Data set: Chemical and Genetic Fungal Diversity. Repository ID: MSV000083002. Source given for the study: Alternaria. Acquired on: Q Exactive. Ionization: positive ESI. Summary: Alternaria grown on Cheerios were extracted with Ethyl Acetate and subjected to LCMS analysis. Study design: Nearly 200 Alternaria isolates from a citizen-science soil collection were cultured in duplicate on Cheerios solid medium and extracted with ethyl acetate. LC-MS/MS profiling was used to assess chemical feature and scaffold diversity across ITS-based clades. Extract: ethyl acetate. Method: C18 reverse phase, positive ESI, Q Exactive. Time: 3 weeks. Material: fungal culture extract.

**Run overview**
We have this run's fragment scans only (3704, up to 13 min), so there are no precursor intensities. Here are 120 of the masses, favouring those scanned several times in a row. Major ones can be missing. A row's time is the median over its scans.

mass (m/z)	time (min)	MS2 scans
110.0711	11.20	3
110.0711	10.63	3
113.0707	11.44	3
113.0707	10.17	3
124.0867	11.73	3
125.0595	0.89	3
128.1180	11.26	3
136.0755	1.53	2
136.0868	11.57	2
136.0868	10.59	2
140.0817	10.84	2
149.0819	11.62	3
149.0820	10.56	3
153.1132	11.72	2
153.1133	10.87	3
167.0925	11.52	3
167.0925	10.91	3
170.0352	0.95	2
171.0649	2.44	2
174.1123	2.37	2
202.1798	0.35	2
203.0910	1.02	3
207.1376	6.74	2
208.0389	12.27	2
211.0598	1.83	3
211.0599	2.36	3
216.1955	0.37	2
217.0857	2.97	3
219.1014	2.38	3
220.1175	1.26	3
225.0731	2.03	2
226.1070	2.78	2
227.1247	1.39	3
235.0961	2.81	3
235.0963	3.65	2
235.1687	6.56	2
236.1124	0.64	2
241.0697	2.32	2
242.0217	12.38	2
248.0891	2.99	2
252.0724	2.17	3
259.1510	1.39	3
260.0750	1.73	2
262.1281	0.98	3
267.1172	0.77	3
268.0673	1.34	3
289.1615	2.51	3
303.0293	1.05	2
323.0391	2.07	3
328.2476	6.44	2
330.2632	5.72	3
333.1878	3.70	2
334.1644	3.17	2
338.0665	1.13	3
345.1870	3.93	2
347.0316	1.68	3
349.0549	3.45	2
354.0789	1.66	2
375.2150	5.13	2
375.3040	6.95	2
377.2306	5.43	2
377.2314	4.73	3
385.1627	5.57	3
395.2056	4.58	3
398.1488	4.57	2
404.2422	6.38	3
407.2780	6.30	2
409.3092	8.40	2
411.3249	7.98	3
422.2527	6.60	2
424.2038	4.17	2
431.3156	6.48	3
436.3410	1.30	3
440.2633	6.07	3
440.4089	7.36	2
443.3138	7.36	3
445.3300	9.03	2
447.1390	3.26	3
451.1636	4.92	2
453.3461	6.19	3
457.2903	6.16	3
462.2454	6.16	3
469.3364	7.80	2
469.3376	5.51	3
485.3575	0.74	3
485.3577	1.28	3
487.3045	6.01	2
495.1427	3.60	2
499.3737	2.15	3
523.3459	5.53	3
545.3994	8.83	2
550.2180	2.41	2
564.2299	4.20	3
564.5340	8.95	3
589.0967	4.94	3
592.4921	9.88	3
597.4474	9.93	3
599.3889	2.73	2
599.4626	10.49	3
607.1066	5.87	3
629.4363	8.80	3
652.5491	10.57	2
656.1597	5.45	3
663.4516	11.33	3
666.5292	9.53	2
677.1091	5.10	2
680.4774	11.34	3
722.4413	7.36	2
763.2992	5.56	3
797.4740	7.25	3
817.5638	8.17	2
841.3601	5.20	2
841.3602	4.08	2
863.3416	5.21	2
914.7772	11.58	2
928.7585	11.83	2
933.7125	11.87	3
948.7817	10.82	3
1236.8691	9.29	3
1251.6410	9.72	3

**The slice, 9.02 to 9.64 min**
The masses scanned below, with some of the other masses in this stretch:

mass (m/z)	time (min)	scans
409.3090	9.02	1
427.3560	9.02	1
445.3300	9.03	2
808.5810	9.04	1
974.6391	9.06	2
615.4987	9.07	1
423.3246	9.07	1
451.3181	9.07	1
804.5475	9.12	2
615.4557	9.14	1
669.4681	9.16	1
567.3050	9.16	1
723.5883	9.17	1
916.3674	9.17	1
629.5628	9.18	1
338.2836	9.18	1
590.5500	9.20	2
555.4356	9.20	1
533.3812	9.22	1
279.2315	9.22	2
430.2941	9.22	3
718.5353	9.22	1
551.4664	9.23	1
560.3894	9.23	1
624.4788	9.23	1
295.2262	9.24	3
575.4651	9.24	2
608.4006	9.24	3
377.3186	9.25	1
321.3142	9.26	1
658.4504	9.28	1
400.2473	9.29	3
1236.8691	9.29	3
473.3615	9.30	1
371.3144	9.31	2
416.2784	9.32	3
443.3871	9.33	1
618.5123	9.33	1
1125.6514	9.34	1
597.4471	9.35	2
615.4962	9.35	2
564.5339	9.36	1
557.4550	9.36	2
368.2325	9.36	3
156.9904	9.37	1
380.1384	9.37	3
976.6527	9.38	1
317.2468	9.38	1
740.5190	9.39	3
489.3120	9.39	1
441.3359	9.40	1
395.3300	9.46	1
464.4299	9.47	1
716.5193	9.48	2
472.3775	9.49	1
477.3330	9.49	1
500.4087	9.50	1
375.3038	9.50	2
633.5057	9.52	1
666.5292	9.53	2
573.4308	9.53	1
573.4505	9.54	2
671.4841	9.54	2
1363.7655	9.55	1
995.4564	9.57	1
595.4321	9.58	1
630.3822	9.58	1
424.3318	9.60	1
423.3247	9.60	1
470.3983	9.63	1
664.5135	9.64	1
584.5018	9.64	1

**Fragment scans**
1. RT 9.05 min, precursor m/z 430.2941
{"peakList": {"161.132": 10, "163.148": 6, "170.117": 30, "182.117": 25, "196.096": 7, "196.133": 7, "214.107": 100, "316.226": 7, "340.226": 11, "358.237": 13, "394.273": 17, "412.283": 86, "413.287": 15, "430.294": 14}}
C26H39NO4, [M+H]+, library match (level 2). SMILES C(C)(CC)c1c(O)c(C(=O)C2C3C(C)CC(C)CC3C=CC2C2(C)OC2C)c(O)n1C No standard was run, so an isomer is possible.
Peaks:
  161.132 C12H17+
  163.148 C12H19+
  170.117 C9H16NO2+
  182.117 C10H16NO2+
  196.096 C10H14NO3+
  196.133 C11H18NO2+
  214.107 C10H16NO4+
  316.226 C20H30NO2+ loss of C6H10O2
  340.226 C22H30NO2+ loss of C4H10O2
  358.237 C22H32NO3+ loss of C4H8O
  394.273 C26H36NO2+ loss of 2 H2O
  412.283 C26H38NO3+ loss of H2O
  430.294 C26H40NO4+ precursor

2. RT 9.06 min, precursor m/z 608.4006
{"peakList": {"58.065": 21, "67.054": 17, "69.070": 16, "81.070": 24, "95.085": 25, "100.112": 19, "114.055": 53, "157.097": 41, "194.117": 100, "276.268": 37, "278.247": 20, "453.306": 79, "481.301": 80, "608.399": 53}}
Likely formula C31H53N5O7 ([M+H]+, ion C31H54N5O7+). (p = 0.97).
Possible structures for C31H53N5O7 [M+H]+ (probability):
  CCC(C)C1NC(=O)C2CCCN2C(=O)C(C(C)CC)OC(=O)CCNC(=O)C(C)N(C)C(=O)C(C(C)CC)N(C)C1=O: 0.10
  CCC(C)C1N=C(O)C2CCCN2C(=O)C(CC(C)C)OC(=O)CCN=C(O)C(C)N(C)C(=O)C(C(C)CC)N(C)C1=O: 0.06
  none of these: 0.84
Peaks:
  58.065 C3H8N+
  67.054 C5H7+
  69.070 C5H9+
  81.070 C6H9+
  95.085 C7H11+
  100.112 C6H14N+
  114.055 C5H8NO2+
  157.097 C7H13N2O2+
  194.117 C11H16NO2+
  276.268 C19H34N+
  278.247 C18H32NO+
  453.306 C23H41N4O5+ loss of C8H13NO2
  481.301 C24H41N4O6+ loss of C7H13NO
  608.399 C31H54N5O7+ precursor

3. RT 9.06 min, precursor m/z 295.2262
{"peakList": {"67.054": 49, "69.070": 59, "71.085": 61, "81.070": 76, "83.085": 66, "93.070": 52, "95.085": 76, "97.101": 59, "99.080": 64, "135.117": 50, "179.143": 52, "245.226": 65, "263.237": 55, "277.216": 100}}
Composition C18H31O3+; not identified further. (p = 1.00).
Peaks:
  67.054 C5H7+
  69.070 C5H9+
  71.085 C5H11+
  81.070 C6H9+
  83.085 C6H11+
  93.070 C7H9+
  95.085 C7H11+
  97.101 C7H13+ loss of C11H18O3
  99.080 C6H11O+ loss of C12H20O2
  135.117 C10H15+ loss of C8H16O3
  179.143 C12H19O+ loss of C6H12O2
  277.216 C18H29O2+ loss of H2O

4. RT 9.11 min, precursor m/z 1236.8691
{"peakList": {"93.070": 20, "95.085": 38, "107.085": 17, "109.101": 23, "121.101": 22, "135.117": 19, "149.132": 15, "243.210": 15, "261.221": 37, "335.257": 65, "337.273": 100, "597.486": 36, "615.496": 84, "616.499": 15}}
Low-mass fragments fit 149.132 C11H17+, 135.117 C10H15+, 121.101 C9H13+, 109.101 C8H13+, 107.085 C8H11+, 95.085 C7H11+, 93.070 C7H9+.

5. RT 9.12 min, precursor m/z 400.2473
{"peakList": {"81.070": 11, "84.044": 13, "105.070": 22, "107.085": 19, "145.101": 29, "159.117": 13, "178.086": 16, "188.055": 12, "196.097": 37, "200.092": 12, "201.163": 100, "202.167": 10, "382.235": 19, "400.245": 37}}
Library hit: Altersetin; C24H33NO4; [M+H]+; CC=CC=CC1C=CC2CC(C)CCC2C1(C)C(O)=C1C(=O)C(C(C)O)N=C1O. Ambiguous: CC=CC=CC1C=CC2CC(C)CCC2C1(C)C(=O)c1c(O)[nH]c(C(C)O)c1O fits too.
Peaks:
  81.070 C6H9+
  84.044 C4H6NO+
  105.070 C8H9+
  107.085 C8H11+
  145.101 C11H13+
  159.117 C12H15+
  178.086 C10H12NO2+
  196.097 C10H14NO3+
  201.163 C15H21+ loss of C9H13NO4
  400.245 C24H34NO4+ precursor

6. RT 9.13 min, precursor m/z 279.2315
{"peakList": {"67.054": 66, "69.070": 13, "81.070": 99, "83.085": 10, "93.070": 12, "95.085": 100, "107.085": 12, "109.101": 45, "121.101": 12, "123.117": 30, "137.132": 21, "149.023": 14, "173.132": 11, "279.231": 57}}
Composition C18H31O2+; not identified further. (p = 1.00).
Peaks:
  67.054 C5H7+
  69.070 C5H9+
  81.070 C6H9+ loss of C12H22O2
  83.085 C6H11+ loss of C12H20O2
  93.070 C7H9+ loss of C11H22O2
  95.085 C7H11+ loss of C11H20O2
  107.085 C8H11+ loss of C10H20O2
  109.101 C8H13+ loss of C10H18O2
  121.101 C9H13+ loss of C9H18O2
  123.117 C9H15+ loss of C9H16O2
  137.132 C10H17+ loss of C8H14O2
  279.231 C18H31O2+ precursor

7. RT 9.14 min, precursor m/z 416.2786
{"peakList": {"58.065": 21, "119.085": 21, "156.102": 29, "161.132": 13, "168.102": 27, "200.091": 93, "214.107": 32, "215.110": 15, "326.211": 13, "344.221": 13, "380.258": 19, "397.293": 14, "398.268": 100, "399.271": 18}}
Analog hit: a known compound | CCC(C)c1c(O)c(C(=O)C2C3C(C)CC(C)CC3C=CC2C2(C)OC2C)c(O)n1C | [M+H]+ | delta -14.0157 | -CH2. Likely C25H37NO4, observed as [M+H]+. Suggests one CH2 fewer (demethylated form or lower homolog). The formula is firmer than the structure.
Peaks:
  119.085 C9H11+
  156.102 C8H14NO2+
  161.132 C12H17+
  168.102 C9H14NO2+
  200.091 C9H14NO4+
  214.107 C10H16NO4+
  326.211 C21H28NO2+ loss of C4H10O2
  344.221 C21H30NO3+ loss of C4H8O
  380.258 C25H34NO2+ loss of 2 H2O
  398.268 C25H36NO3+ loss of H2O

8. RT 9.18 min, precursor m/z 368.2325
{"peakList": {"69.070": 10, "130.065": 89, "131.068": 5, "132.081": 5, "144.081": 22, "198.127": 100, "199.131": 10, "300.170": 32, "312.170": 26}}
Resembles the [M+H]+ spectrum of Tryprostatin B (CC(C)=CCc1[nH]c2ccccc2c1CC1NC(=O)C2CCCN2C1=O, m/z 352.2020); the precursor differs by +CH4. Likely C22H29N3O2, observed as [M+H]+. Treat the relationship as a lead only.
Peaks:
  69.070 C5H9+
  130.065 C9H8N+
  198.127 C14H16N+ loss of C8H14N2O2
  300.170 C17H22N3O2+ loss of C5H8
  312.170 C18H22N3O2+ loss of C4H8

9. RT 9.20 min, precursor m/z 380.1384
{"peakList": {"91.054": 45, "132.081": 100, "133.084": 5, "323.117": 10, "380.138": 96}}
Composition C24H18N3O2+; not identified further. (p = 0.99).
Peaks:
  91.054 C7H7+
  132.081 C9H10N+
  323.117 C22H15N2O+ loss of C2H3NO
  380.138 C24H18N3O2+ precursor

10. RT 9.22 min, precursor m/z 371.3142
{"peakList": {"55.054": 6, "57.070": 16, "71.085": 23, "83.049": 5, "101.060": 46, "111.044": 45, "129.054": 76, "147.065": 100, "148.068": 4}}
Level 2: Di(2-ethylhexyl) adipate | C22H42O4 | [M+H]+ | CCCCC(CC)COC(=O)CCCCC(=O)OCC(CC)CCCC Regioisomers cannot be ruled out by MS2.
Peaks:
  55.054 C4H7+
  57.070 C4H9+
  71.085 C5H11+
  101.060 C5H9O2+
  111.044 C6H7O2+
  129.054 C6H9O3+
  147.065 C6H11O4+

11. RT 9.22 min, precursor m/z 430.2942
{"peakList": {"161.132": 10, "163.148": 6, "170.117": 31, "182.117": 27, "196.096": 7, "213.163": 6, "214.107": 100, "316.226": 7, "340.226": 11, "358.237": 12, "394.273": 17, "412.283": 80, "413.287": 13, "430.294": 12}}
Level 2: C26H39NO4 | [M+H]+ | CCC(C)c1c(O)c(C(=O)C2C3C(C)CC(C)CC3C=CC2C2(C)OC2C)c(O)n1C.
Peaks:
  161.132 C12H17+
  163.148 C12H19+
  170.117 C9H16NO2+
  182.117 C10H16NO2+
  196.096 C10H14NO3+
  213.163 C16H21+
  214.107 C10H16NO4+
  316.226 C20H30NO2+ loss of C6H10O2
  340.226 C22H30NO2+ loss of C4H10O2
  358.237 C22H32NO3+ loss of C4H8O
  394.273 C26H36NO2+ loss of 2 H2O
  412.283 C26H38NO3+ loss of H2O
  430.294 C26H40NO4+ precursor

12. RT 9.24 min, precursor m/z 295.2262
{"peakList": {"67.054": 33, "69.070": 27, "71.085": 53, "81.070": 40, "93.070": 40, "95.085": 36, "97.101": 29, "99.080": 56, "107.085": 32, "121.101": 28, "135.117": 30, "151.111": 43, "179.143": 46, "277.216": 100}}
Composition C18H31O3+; not identified further. (p = 1.00).
Peaks:
  67.054 C5H7+
  69.070 C5H9+
  71.085 C5H11+
  81.070 C6H9+
  93.070 C7H9+
  95.085 C7H11+
  97.101 C7H13+ loss of C11H18O3
  99.080 C6H11O+ loss of C12H20O2
  107.085 C8H11+ loss of C10H20O3
  121.101 C9H13+ loss of C9H18O3
  135.117 C10H15+ loss of C8H16O3
  151.111 C10H15O+ loss of C8H16O2
  179.143 C12H19O+ loss of C6H12O2
  277.216 C18H29O2+ loss of H2O

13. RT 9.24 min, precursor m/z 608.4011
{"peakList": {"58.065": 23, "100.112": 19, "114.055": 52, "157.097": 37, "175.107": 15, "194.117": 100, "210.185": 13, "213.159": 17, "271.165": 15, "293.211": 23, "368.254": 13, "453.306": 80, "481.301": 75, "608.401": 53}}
Likely formula C31H53N5O7 ([M+H]+, ion C31H54N5O7+). (p = 0.98).
Possible structures for C31H53N5O7 [M+H]+ (probability):
  CCC(C)C1NC(=O)C2CCCN2C(=O)C(C(C)CC)OC(=O)CCNC(=O)C(C)N(C)C(=O)C(C(C)CC)N(C)C1=O: 0.07
  CCC(C)C1N=C(O)C2CCCN2C(=O)C(CC(C)C)OC(=O)CCN=C(O)C(C)N(C)C(=O)C(C(C)CC)N(C)C1=O: 0.06
  none of these: 0.87
Peaks:
  58.065 C3H8N+
  100.112 C6H14N+
  114.055 C5H8NO2+
  157.097 C7H13N2O2+
  175.107 C7H15N2O3+
  194.117 C11H16NO2+
  210.185 C13H24NO+
  213.159 C11H21N2O2+
  271.165 C13H23N2O4+
  293.211 C18H29O3+
  368.254 C19H34N3O4+
  453.306 C23H41N4O5+ loss of C8H13NO2
  481.301 C24H41N4O6+ loss of C7H13NO
  608.401 C31H54N5O7+ precursor

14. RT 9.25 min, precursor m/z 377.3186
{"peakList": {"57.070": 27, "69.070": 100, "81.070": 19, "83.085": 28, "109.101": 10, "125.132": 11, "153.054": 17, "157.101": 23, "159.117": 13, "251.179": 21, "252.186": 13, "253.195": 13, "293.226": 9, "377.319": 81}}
Composition C28H41+; not identified further. (p = 1.00). Likely class: Steroids and steroid derivatives.
Peaks:
  57.070 C4H9+
  69.070 C5H9+
  81.070 C6H9+
  83.085 C6H11+
  109.101 C8H13+
  125.132 C9H17+
  157.101 C12H13+
  159.117 C12H15+
  251.179 C19H23+ loss of C9H18
  252.186 C19H24+•
  253.195 C19H25+ loss of C9H16
  293.226 C22H29+ loss of C6H12
  377.319 C28H41+ precursor

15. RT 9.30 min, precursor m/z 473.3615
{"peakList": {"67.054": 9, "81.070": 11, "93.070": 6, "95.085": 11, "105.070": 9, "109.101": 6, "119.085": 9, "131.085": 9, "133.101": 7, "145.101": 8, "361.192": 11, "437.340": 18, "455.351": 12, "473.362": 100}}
Composition C30H49O4+; not identified further. (p = 1.00).
Peaks:
  67.054 C5H7+
  81.070 C6H9+
  93.070 C7H9+
  95.085 C7H11+
  105.070 C8H9+
  109.101 C8H13+
  119.085 C9H11+
  131.085 C10H11+
  133.101 C10H13+
  145.101 C11H13+
  437.340 C30H45O2+ loss of 2 H2O
  455.351 C30H47O3+ loss of H2O
  473.362 C30H49O4+ precursor

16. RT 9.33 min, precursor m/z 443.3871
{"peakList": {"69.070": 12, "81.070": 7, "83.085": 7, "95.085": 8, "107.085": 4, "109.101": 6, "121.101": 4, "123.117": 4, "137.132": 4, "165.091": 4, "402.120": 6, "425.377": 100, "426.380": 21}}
Likely formula C30H50O2 ([M+H]+, ion C30H51O2+). (p = 0.99).
Possible structures for C30H50O2 [M+H]+ (probability):
  CERIN, CC1C(=O)C(O)CC2C1(C)CCC1C2(C)CCC2(C)C3CC(C)(C)CCC3(C)CCC12C: 0.06
  Dipterocarpol, CC(C)=CCCC(C)(O)C1CCC2(C)C1CCC1C3(C)CCC(=O)C(C)(C)C3CCC12C: 0.04
  none of these: 0.90
Peaks:
  69.070 C5H9+
  81.070 C6H9+
  83.085 C6H11+
  95.085 C7H11+
  107.085 C8H11+
  109.101 C8H13+
  121.101 C9H13+
  123.117 C9H15+
  137.132 C10H17+
  165.091 C10H13O2+
  425.377 C30H49O+ loss of H2O

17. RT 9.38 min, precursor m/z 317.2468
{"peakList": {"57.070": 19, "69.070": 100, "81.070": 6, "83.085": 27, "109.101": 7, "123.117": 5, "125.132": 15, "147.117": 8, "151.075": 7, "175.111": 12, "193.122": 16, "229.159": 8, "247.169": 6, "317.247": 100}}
Likely formula C21H32O2 ([M+H]+, ion C21H33O2+). (p = 0.86).
Possible structures for C21H32O2 [M+H]+ (probability):
  CC(C)C(C)C=CC(C)C1CCC2C3=CC(=O)OC3CCC21C (in silico): 0.13
  none of these: 0.87
Peaks:
  57.070 C4H9+
  69.070 C5H9+
  81.070 C6H9+
  83.085 C6H11+
  109.101 C8H13+
  123.117 C9H15+ loss of C12H18O2
  125.132 C9H17+ loss of C12H16O2
  147.117 C11H15+ loss of C10H18O2
  151.075 C9H11O2+ loss of C12H22
  175.111 C12H15O+ loss of C9H18O
  193.122 C12H17O2+ loss of C9H16
  229.159 C16H21O+ loss of C5H12O
  247.169 C16H23O2+ loss of C5H10
  317.247 C21H33O2+ precursor

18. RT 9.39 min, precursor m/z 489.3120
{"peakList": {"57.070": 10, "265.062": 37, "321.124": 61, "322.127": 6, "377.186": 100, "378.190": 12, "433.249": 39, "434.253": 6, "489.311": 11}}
Likely formula C29H45O4P ([M+H]+, ion C29H46O4P+). (p = 0.96).
Peaks:
  57.070 C4H9+
  265.062 C13H14O4P+
  321.124 C17H22O4P+ loss of C12H24
  377.186 C21H30O4P+ loss of C8H16
  433.249 C25H38O4P+ loss of C4H8
  489.311 C29H46O4P+ precursor

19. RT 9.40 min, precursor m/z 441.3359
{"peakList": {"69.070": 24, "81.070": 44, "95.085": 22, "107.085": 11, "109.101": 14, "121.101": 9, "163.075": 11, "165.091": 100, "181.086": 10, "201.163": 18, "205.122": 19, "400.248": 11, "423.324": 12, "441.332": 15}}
Composition C29H45O3+; not identified further. (p = 1.00).
Peaks:
  69.070 C5H9+
  81.070 C6H9+
  95.085 C7H11+
  107.085 C8H11+
  109.101 C8H13+
  121.101 C9H13+
  163.075 C10H11O2+
  165.091 C10H13O2+
  181.086 C10H13O3+
  201.163 C15H21+
  205.122 C13H17O2+
  423.324 C29H43O2+ loss of H2O
  441.332 C29H45O3+ precursor

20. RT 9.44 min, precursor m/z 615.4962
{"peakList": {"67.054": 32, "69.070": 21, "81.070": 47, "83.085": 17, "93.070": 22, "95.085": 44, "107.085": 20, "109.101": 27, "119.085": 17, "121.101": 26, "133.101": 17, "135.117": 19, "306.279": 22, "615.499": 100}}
Composition C39H67O5+; not identified further. (p = 0.99).
Peaks:
  67.054 C5H7+
  69.070 C5H9+
  81.070 C6H9+
  83.085 C6H11+
  93.070 C7H9+
  95.085 C7H11+
  107.085 C8H11+
  109.101 C8H13+
  119.085 C9H11+
  121.101 C9H13+
  133.101 C10H13+
  135.117 C10H15+
  615.499 C39H67O5+ precursor

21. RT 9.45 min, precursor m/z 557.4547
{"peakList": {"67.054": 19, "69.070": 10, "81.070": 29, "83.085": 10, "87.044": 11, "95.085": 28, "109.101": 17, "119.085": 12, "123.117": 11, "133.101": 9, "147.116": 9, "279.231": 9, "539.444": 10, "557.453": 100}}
Composition C36H61O4+; not identified further. (p = 1.00).
Peaks:
  67.054 C5H7+
  69.070 C5H9+
  81.070 C6H9+
  83.085 C6H11+
  87.044 C4H7O2+
  95.085 C7H11+
  109.101 C8H13+
  119.085 C9H11+
  123.117 C9H15+
  133.101 C10H13+
  147.116 C11H15+
  279.231 C18H31O2+
  539.444 C36H59O3+ loss of H2O
  557.453 C36H61O4+ precursor

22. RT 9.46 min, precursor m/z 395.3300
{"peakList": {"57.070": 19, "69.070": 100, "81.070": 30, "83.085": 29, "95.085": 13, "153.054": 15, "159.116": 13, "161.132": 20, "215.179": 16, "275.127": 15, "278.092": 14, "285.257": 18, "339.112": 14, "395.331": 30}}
Composition C28H43O+; not identified further. (p = 1.00).
Peaks:
  57.070 C4H9+
  69.070 C5H9+
  81.070 C6H9+
  83.085 C6H11+
  95.085 C7H11+
  159.116 C12H15+
  161.132 C12H17+
  215.179 C16H23+ loss of C12H20O
  285.257 C21H33+ loss of C7H10O
  395.331 C28H43O+ precursor

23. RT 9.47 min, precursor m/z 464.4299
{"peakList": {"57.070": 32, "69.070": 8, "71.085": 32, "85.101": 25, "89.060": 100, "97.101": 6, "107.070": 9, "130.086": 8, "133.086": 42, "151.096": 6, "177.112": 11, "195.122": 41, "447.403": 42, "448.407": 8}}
Likely formula C26H54O5 ([M+NH4]+, ion C26H58NO5+). (p = 0.99).
Possible structures for C26H54O5 [M+NH4]+ (probability):
  2-[2-[2-(2-octadecoxyethoxy)ethoxy]ethoxy]ethanol, CCCCCCCCCCCCCCCCCCOCCOCCOCCOCCO: 0.46
  none of these: 0.54
Peaks:
  57.070 C4H9+
  69.070 C5H9+
  71.085 C5H11+
  85.101 C6H13+
  97.101 C7H13+
  107.070 C4H11O3+
  151.096 C6H15O4+
  195.122 C8H19O5+
  447.403 C26H55O5+ loss of NH3

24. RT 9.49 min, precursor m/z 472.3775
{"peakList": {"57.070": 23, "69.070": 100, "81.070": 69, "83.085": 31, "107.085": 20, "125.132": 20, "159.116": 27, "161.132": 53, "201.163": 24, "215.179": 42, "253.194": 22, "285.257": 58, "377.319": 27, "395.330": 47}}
Composition C30H50NO3+; not identified further. (p = 1.00).
Peaks:
  57.070 C4H9+
  69.070 C5H9+
  81.070 C6H9+
  83.085 C6H11+
  107.085 C8H11+
  125.132 C9H17+
  159.116 C12H15+
  161.132 C12H17+
  201.163 C15H21+
  215.179 C16H23+
  253.194 C19H25+
  285.257 C21H33+ loss of C9H17NO3
  377.319 C28H41+
  395.330 C28H43O+ loss of C2H7NO2

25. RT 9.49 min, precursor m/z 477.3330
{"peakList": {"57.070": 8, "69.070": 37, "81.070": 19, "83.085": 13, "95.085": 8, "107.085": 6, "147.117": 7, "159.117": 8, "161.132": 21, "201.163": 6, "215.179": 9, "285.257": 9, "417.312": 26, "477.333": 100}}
Likely formula C30H46O3 ([M+Na]+, ion C30H46NaO3+). (p = 0.98).
Possible structures for C30H46O3 [M+Na]+ (probability):
  C=C1CCC(O)CC1=CC=C1CCCC2(C)C1CC(OC(C)=O)C2C(C)C=CC(C)C(C)C: 0.13
  C=C1C(=CC=C2CCCC3(C)C2CCC3C(C)C=CC(C)C(C)C)CC(OC(C)=O)CC1O: 0.05
  none of these: 0.82
Peaks:
  57.070 C4H9+
  69.070 C5H9+
  81.070 C6H9+
  83.085 C6H11+
  95.085 C7H11+
  107.085 C8H11+
  147.117 C11H15+
  159.117 C12H15+
  161.132 C12H17+
  201.163 C15H21+
  215.179 C16H23+
  285.257 C21H33+ loss of C9H13NaO3
  417.312 C28H42NaO+ loss of C2H4O2
  477.333 C30H46NaO3+ precursor

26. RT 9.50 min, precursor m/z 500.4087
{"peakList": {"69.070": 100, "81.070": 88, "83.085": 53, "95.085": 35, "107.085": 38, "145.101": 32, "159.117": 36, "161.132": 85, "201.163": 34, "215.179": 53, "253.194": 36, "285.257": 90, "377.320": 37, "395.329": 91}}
Composition C32H54NO3+; not identified further. (p = 0.99).
Peaks:
  69.070 C5H9+
  81.070 C6H9+
  83.085 C6H11+
  95.085 C7H11+
  107.085 C8H11+
  145.101 C11H13+
  159.117 C12H15+
  161.132 C12H17+
  201.163 C15H21+
  215.179 C16H23+
  253.194 C19H25+
  285.257 C21H33+
  395.329 C28H43O+ loss of C4H11NO2

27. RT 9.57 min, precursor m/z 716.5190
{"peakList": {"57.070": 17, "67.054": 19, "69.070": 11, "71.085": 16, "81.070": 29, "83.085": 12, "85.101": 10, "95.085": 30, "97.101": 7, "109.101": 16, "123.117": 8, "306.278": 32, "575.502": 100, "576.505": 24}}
[M+H]+ of PE 34:2, C39H74NO8P (rule-based lipid annotation). Sum composition; the individual chains are not resolved.
Peaks:
  57.070 C4H9+
  67.054 C5H7+
  69.070 C5H9+
  71.085 C5H11+
  81.070 C6H9+
  83.085 C6H11+
  85.101 C6H13+
  95.085 C7H11+
  97.101 C7H13+
  109.101 C8H13+
  123.117 C9H15+
  306.278 C20H36NO+
  575.502 C37H67O4+ loss of C2H8NO4P

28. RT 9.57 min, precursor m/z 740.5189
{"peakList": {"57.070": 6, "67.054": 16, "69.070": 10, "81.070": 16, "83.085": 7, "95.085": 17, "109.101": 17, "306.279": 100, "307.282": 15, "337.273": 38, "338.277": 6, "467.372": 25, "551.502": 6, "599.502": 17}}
Likely formula C41H74NO8P ([M+H]+, ion C41H75NO8P+). (p = 0.97).
Peaks:
  57.070 C4H9+
  67.054 C5H7+
  69.070 C5H9+
  81.070 C6H9+
  83.085 C6H11+
  95.085 C7H11+
  109.101 C8H13+
  306.279 C20H36NO+
  337.273 C21H37O3+
  467.372 C28H51O5+
  551.502 C35H67O4+ loss of C6H8NO4P
  599.502 C39H67O4+ loss of C2H8NO4P

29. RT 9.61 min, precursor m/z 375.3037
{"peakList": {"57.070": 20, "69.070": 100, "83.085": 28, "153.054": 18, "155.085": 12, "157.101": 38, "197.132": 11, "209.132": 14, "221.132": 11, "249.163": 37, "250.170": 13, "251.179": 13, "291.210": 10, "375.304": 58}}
Composition C28H39+; not identified further. (p = 1.00).
Peaks:
  57.070 C4H9+
  69.070 C5H9+
  83.085 C6H11+
  155.085 C12H11+
  157.101 C12H13+
  197.132 C15H17+ loss of C13H22
  209.132 C16H17+ loss of C12H22
  221.132 C17H17+ loss of C11H22
  249.163 C19H21+ loss of C9H18
  251.179 C19H23+ loss of C9H16
  291.210 C22H27+ loss of C6H12
  375.304 C28H39+ precursor

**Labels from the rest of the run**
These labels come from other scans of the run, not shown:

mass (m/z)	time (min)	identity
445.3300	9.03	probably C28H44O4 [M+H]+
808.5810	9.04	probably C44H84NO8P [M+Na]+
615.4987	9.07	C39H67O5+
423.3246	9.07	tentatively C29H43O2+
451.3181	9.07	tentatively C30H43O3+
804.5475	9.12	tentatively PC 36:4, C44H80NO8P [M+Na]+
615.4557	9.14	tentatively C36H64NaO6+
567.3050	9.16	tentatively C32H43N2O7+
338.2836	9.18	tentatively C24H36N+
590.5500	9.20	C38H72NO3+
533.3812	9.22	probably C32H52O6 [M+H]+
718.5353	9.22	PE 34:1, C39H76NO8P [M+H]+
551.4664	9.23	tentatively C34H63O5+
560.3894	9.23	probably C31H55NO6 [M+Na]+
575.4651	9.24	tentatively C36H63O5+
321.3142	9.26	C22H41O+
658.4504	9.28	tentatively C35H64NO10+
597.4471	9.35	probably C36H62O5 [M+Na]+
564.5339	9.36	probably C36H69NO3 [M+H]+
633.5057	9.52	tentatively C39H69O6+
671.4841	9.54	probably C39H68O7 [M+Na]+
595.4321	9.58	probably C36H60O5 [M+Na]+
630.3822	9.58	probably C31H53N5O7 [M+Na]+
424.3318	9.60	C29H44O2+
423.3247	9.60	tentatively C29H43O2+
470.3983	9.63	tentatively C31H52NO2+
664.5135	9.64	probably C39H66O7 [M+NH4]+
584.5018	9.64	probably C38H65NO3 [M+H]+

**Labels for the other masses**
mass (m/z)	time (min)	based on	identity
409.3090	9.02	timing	probably [M+H-2H2O]+ of the molecule that gives 445.3300 (C28H44O4)
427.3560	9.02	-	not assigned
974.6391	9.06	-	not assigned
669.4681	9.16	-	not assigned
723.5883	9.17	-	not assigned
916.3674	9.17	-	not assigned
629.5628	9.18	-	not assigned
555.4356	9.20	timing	probably [M+NH4]+ of the molecule that gives 560.3894 (C31H55NO6)
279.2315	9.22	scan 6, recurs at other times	C18H31O2+ (perhaps background, or a peak's tail)
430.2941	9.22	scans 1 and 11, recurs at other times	putatively CCC(C)c1c(O)c(C(=O)C2C3C(C)CC(C)CC3C=CC2C2(C)OC2C)c(O)n1C, C26H39NO4 [M+H]+ (perhaps background, or a peak's tail)
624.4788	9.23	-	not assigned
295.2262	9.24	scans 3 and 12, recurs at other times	C18H31O3+ (perhaps background, or a peak's tail)
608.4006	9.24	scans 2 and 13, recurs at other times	probably C31H53N5O7 [M+H]+ (perhaps background, or a peak's tail)
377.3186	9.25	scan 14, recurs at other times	C28H41+ (perhaps background, or a peak's tail)
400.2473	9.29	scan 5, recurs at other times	putatively Altersetin or an isomer, C24H33NO4 [M+H]+ (perhaps background, or a peak's tail)
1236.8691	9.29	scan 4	not assigned
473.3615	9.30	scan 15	C30H49O4+
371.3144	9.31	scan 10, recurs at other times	putatively Di(2-ethylhexyl) adipate, C22H42O4 [M+H]+, usually a lab contaminant (perhaps background, or a peak's tail)
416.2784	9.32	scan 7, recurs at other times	probably C25H37NO4 [M+H]+ (perhaps background, or a peak's tail)
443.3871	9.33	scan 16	probably C30H50O2 [M+H]+
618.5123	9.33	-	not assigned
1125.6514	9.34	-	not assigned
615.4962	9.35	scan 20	C39H67O5+
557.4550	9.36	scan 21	C36H61O4+
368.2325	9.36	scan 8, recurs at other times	probably C22H29N3O2 [M+H]+ (perhaps background, or a peak's tail)
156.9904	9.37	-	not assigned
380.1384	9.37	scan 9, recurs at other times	C24H18N3O2+ (perhaps background, or a peak's tail)
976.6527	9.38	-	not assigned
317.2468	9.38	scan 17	probably C21H32O2 [M+H]+
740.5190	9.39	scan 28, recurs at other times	probably C41H74NO8P [M+H]+ (perhaps background, or a peak's tail)
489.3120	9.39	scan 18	probably C29H45O4P [M+H]+
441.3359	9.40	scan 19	C29H45O3+
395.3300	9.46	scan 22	C28H43O+
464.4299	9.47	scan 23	probably C26H54O5 [M+NH4]+
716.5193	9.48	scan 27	PE 34:2, C39H74NO8P [M+H]+
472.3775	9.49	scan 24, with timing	probably [M+NH4]+ of the molecule that gives 477.3330 (C30H46O3)
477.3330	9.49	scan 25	probably C30H46O3 [M+Na]+
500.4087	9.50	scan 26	C32H54NO3+
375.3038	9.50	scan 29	C28H39+
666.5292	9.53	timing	probably [M+NH4]+ of the molecule that gives 671.4841 (C39H68O7)
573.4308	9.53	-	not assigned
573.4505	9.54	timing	probably [M+H]+ of the molecule that gives 595.4321 (C36H60O5)
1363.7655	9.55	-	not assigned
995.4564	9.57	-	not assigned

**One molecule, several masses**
- At 9.03 min, 2 masses probably come from one molecule, C28H44O4: 445.3300 [M+H]+ and 409.3090 [M+H-2H2O]+.
- At 9.23 min, 2 masses probably come from one molecule, C31H55NO6: 560.3894 [M+Na]+ and 555.4356 [M+NH4]+.
- At 9.49 min, 2 masses probably come from one molecule, C30H46O3: 477.3330 [M+Na]+ and 472.3775 [M+NH4]+.
- At 9.54 min, 2 masses probably come from one molecule, C39H68O7: 671.4841 [M+Na]+ and 666.5292 [M+NH4]+.
- At 9.58 min, 2 masses probably come from one molecule, C36H60O5: 595.4321 [M+Na]+ and 573.4505 [M+H]+.